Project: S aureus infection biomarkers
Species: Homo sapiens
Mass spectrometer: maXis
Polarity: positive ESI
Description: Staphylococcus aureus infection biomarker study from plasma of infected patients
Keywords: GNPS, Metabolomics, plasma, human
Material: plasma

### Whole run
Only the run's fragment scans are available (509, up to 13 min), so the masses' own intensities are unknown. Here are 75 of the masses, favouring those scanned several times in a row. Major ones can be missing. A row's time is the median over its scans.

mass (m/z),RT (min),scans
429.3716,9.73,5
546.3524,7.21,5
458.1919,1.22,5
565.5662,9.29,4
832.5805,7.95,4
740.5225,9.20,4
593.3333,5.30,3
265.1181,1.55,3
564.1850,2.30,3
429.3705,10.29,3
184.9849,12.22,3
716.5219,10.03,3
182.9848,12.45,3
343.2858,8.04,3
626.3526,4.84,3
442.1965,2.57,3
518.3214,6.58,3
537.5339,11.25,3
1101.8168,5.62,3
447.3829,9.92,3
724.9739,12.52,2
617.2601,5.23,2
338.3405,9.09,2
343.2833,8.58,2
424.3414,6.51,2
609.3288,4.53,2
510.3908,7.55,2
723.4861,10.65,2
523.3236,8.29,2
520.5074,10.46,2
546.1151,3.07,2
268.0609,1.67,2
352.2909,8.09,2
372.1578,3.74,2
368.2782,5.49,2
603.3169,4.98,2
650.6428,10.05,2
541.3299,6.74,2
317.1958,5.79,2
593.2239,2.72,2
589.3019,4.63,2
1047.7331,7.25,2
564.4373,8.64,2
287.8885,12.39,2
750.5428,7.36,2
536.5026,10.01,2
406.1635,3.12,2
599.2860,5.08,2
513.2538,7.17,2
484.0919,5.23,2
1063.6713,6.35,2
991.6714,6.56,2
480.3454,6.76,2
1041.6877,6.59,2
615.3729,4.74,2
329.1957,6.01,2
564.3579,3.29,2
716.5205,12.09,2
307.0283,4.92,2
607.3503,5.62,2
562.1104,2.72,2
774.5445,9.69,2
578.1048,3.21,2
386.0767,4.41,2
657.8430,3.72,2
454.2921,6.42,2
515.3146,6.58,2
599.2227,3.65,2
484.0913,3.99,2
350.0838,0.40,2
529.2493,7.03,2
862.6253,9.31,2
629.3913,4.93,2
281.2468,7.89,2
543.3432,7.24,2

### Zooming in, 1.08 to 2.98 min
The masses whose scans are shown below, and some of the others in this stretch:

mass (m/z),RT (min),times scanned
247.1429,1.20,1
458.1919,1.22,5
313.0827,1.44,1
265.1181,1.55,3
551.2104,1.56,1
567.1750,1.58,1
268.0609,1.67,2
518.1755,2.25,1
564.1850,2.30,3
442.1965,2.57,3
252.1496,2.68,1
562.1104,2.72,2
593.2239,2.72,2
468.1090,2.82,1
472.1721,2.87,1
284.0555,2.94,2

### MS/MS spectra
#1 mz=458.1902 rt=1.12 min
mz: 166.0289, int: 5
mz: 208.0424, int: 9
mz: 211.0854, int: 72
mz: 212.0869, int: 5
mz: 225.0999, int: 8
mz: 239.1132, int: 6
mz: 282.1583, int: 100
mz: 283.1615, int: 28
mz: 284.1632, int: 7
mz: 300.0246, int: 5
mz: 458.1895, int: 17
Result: Likely formula C23H27N3O7 ([M+H]+, ion C23H28N3O7+).
Structure candidates for C23H27N3O7 [M+H]+, most likely first: CN1CCN2c3ncc(OC4OC(C(=O)O)C(O)C(O)C4O)cc3Cc3ccccc3C2C1, p=0.46 | not listed, p=0.54
Peak formulas, by exact mass: m/z 211.0854 C13H11N2O+ | m/z 282.1583 C17H20N3O+ (C6H8O6 lost) | m/z 458.1895 C23H28N3O7+ (precursor)

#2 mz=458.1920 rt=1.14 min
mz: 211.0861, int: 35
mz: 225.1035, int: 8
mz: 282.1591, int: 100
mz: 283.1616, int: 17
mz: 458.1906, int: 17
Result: Likely formula C23H27N3O7 ([M+H]+, ion C23H28N3O7+).
Structure candidates for C23H27N3O7 [M+H]+, most likely first: CN1CCN2c3ncc(OC4OC(C(=O)O)C(O)C(O)C4O)cc3Cc3ccccc3C2C1, p=0.46 | not listed, p=0.54
Peak formulas, by exact mass: m/z 211.0861 C13H11N2O+ | m/z 282.1591 C17H20N3O+ (C6H8O6 lost) | m/z 458.1906 C23H28N3O7+ (precursor)

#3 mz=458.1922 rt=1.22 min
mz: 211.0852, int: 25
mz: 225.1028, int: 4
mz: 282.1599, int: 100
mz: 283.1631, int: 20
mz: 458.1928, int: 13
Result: Likely formula C23H27N3O7 ([M+H]+, ion C23H28N3O7+).
Structure candidates for C23H27N3O7 [M+H]+, most likely first: CN1CCN2c3ncc(OC4OC(C(=O)O)C(O)C(O)C4O)cc3Cc3ccccc3C2C1, p=0.46 | not listed, p=0.54
Peak formulas, by exact mass: m/z 211.0852 C13H11N2O+ | m/z 282.1599 C17H20N3O+ (C6H8O6 lost) | m/z 458.1928 C23H28N3O7+ (precursor)

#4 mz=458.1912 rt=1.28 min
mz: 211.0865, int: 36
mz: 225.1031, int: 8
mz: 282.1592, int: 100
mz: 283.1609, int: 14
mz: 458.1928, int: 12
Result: Likely formula C23H27N3O7 ([M+H]+, ion C23H28N3O7+).
Structure candidates for C23H27N3O7 [M+H]+, most likely first: CN1CCN2c3ncc(OC4OC(C(=O)O)C(O)C(O)C4O)cc3Cc3ccccc3C2C1, p=0.46 | not listed, p=0.54
Peak formulas, by exact mass: m/z 211.0865 C13H11N2O+ | m/z 282.1592 C17H20N3O+ (C6H8O6 lost) | m/z 458.1928 C23H28N3O7+ (precursor)

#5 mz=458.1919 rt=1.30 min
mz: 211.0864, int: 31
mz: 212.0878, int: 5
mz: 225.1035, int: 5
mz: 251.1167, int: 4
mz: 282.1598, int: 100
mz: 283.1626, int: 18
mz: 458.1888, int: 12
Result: Likely formula C23H27N3O7 ([M+H]+, ion C23H28N3O7+).
Structure candidates for C23H27N3O7 [M+H]+, most likely first: CN1CCN2c3ncc(OC4OC(C(=O)O)C(O)C(O)C4O)cc3Cc3ccccc3C2C1, p=0.46 | not listed, p=0.54
Peak formulas, by exact mass: m/z 211.0864 C13H11N2O+ | m/z 251.1167 C16H15N2O+ | m/z 282.1598 C17H20N3O+ (C6H8O6 lost) | m/z 458.1888 C23H28N3O7+ (precursor)

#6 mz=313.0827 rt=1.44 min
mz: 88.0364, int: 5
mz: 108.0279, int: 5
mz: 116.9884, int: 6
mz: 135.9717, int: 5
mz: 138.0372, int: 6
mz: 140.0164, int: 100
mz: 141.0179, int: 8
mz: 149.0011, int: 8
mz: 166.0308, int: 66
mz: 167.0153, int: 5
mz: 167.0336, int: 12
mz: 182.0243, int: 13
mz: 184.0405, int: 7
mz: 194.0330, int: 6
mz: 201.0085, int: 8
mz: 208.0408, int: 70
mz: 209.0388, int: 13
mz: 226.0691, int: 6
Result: [M+H]+ of C13H16N2O5S, probably Acetaminophen mercapturate, CC(=O)Nc1ccc(O)c(SCC(NC(C)=O)C(=O)O)c1. Likely class: Carboxylic acids and derivatives.
Structure candidates for C13H16N2O5S [M+H]+, most likely first: Acetaminophen mercapturate, CC(=O)Nc1ccc(O)c(SCC(NC(C)=O)C(=O)O)c1, p=0.77 | not listed, p=0.23
Peak formulas, by exact mass: m/z 108.0279 C2H6NO4+ | m/z 138.0372 C7H8NS+ (C6H9NO5 lost) | m/z 140.0164 C6H6NOS+ (C7H11NO4 lost) | m/z 149.0011 C3H5N2O3S+ (C10H12O2 lost) | m/z 166.0308 C8H8NOS+ (C5H9NO4 lost) | m/z 167.0153 C8H7O2S+ (C5H10N2O3 lost) | m/z 226.0691 C10H12NO5+ (C3H5NS lost)

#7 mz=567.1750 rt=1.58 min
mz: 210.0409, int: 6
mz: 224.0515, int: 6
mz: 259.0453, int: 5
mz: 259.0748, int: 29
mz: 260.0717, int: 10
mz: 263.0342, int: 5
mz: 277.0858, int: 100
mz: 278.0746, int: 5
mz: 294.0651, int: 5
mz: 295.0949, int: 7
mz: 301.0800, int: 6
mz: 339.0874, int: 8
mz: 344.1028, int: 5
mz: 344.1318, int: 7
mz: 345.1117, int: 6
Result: Candidate ion formulas, none certain: C32H27N2O8+, score 0.19.

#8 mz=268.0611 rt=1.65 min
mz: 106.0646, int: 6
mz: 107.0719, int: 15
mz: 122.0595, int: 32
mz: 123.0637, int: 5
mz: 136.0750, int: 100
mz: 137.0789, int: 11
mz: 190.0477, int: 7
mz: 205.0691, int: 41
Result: [M+H]+ of C10H12F3NO2S, probably Cc1c(OCC(F)(F)F)ccnc1CS(C)=O. Likely class: Pyridines and derivatives.
Structure candidates for C10H12F3NO2S [M+H]+, most likely first: Cc1c(OCC(F)(F)F)ccnc1CS(C)=O, p=0.77 | not listed, p=0.23
Peak formulas, by exact mass: m/z 106.0646 C7H8N+ (C3H5F3O2S lost) | m/z 107.0719 C7H9N+• | m/z 122.0595 C7H8NO+ (C3H5F3OS lost) | m/z 136.0750 C8H10NO+ (C2H3F3OS lost) | m/z 190.0477 C8H7F3NO+ from *c1nccc(OCC(F)(F)F)c1C

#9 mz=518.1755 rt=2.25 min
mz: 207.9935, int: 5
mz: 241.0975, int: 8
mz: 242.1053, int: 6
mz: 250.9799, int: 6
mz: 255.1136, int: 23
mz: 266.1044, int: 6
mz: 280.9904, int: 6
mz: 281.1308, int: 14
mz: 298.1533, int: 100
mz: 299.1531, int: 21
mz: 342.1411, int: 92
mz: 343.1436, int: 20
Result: Candidate ion formulas, none certain: C20H34NNaO11P+, score 0.18.

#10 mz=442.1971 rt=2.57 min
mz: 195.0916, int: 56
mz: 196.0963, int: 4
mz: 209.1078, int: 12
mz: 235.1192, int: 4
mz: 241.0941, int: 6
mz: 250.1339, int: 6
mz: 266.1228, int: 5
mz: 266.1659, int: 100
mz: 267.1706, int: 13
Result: Losses from the precursor: C6H8O6 to 266.1659. Candidate ion formulas, none certain: C18H33N3NaO6S+, score 0.12.

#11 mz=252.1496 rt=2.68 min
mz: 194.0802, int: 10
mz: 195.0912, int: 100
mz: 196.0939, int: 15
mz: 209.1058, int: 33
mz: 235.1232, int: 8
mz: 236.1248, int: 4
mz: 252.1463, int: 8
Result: [M+H]+ of C16H17N3; best candidate, uncertain: N-demethylmirtazapine, c1ccc2c(c1)Cc1cccnc1N1CCNCC21.
Structure candidates for C16H17N3 [M+H]+, most likely first: N-demethylmirtazapine, c1ccc2c(c1)Cc1cccnc1N1CCNCC21, p=0.66 | Cc1cc2c3ccccc3nc-2c2n1C(C)NCC2, p=0.09 | not listed, p=0.25
Peak formulas, by exact mass: m/z 195.0912 C13H11N2+ (C3H7N lost) | m/z 209.1058 C14H13N2+ (C2H5N lost) | m/z 235.1232 C16H15N2+ (NH3 lost) | m/z 252.1463 C16H18N3+ (precursor)

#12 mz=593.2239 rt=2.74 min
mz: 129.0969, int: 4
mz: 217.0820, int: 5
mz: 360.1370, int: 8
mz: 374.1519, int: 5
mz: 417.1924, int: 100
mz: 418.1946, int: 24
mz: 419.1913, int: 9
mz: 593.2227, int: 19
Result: Losses from the precursor: C6H8O6 to 417.1924. Candidate ion formulas, none certain: C33H34N2NaO7+, score 0.09.

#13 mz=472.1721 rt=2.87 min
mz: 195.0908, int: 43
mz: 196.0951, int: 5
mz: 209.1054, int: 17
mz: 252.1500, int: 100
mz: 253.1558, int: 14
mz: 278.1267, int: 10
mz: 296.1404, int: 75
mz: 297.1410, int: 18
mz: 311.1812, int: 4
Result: [M+H]+ of C23H25N3O8; a weak lead is O=C(O)C1OC(OC(=O)N2CCN3c4ncccc4Cc4ccccc4C3C2)C(O)C(O)C1O or something close to it.
Peak formulas, by exact mass: m/z 195.0908 C13H11N2+ | m/z 278.1267 C17H16N3O+ (C6H10O7 lost) | m/z 296.1404 C19H20O3+•

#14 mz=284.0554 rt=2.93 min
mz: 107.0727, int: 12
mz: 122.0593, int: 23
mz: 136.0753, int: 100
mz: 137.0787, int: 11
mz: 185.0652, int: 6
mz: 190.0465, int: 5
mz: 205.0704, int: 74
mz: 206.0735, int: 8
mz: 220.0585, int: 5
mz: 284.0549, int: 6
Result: [M+H]+ of C10H12F3NO3S; best candidate, uncertain: Cc1c(OCC(F)(F)F)ccnc1CS(C)(=O)=O. Likely class: Pyridines and derivatives.
Structure candidates for C10H12F3NO3S [M+H]+, most likely first: Cc1c(OCC(F)(F)F)ccnc1CS(C)(=O)=O, p=0.55 | Cc1c(OCC(F)(F)F)ccnc1CS(=O)CO, p=0.08 | not listed, p=0.37
Peak formulas, by exact mass: m/z 107.0727 C7H9N+• | m/z 122.0593 C7H8NO+ (C3H5F3O2S lost) | m/z 136.0753 C8H10NO+ (C2H3F3O2S lost) | m/z 190.0465 C8H7F3NO+ (C2H6O2S lost) | m/z 205.0704 C9H10F3NO+• | m/z 220.0585 C9H12F2NOS+ (CHFO2 lost) | m/z 284.0549 C10H13F3NO3S+ (precursor)

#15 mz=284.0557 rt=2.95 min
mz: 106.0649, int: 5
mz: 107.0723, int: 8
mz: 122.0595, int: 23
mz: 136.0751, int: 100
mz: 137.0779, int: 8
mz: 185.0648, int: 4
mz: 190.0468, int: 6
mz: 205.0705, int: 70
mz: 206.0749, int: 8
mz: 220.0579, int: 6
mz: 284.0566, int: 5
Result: [M+H]+ of C10H12F3NO3S; best candidate, uncertain: Cc1c(OCC(F)(F)F)ccnc1CS(C)(=O)=O. Likely class: Pyridines and derivatives.
Structure candidates for C10H12F3NO3S [M+H]+, most likely first: Cc1c(OCC(F)(F)F)ccnc1CS(C)(=O)=O, p=0.55 | Cc1c(OCC(F)(F)F)ccnc1CS(=O)CO, p=0.08 | not listed, p=0.37
Peak formulas, by exact mass: m/z 106.0649 C7H8N+ (C3H5F3O3S lost) | m/z 122.0595 C7H8NO+ (C3H5F3O2S lost) | m/z 136.0751 C8H10NO+ (C2H3F3O2S lost) | m/z 190.0468 C8H7F3NO+ (C2H6O2S lost) | m/z 205.0705 C9H10F3NO+• | m/z 220.0579 C9H9F3NO2+ (CH4OS lost) | m/z 284.0566 C10H13F3NO3S+ (precursor)

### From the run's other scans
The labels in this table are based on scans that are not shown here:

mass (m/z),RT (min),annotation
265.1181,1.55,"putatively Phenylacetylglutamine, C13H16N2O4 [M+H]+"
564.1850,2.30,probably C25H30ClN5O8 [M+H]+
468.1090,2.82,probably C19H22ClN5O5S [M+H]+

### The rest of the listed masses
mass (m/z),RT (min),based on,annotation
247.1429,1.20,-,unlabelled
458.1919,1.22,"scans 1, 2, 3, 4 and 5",probably C23H27N3O7 [M+H]+
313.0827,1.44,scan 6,"likely Acetaminophen mercapturate, C13H16N2O5S [M+H]+"
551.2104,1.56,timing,probably [2M+Na]+ of the molecule that gives 265.1181 (putatively Phenylacetylglutamine)
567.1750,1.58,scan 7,unlabelled
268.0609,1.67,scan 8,"likely Cc1c(OCC(F)(F)F)ccnc1CS(C)=O, C10H12F3NO2S [M+H]+"
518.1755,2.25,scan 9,unlabelled
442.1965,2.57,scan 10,unlabelled
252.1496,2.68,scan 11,"tentatively N-demethylmirtazapine, C16H17N3 [M+H]+"
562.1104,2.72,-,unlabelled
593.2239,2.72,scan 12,unlabelled
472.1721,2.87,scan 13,"tentatively O=C(O)C1OC(OC(=O)N2CCN3c4ncccc4Cc4ccccc4C3C2)C(O)C(O)C1O or an isomer, C23H25N3O8 [M+H]+"
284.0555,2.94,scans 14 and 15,"tentatively Cc1c(OCC(F)(F)F)ccnc1CS(C)(=O)=O, C10H12F3NO3S [M+H]+"

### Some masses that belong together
- At 1.55 min, 2 masses probably come from one molecule, putatively Phenylacetylglutamine (C13H16N2O4): 265.1181 [M+H]+ and 551.2104 [2M+Na]+.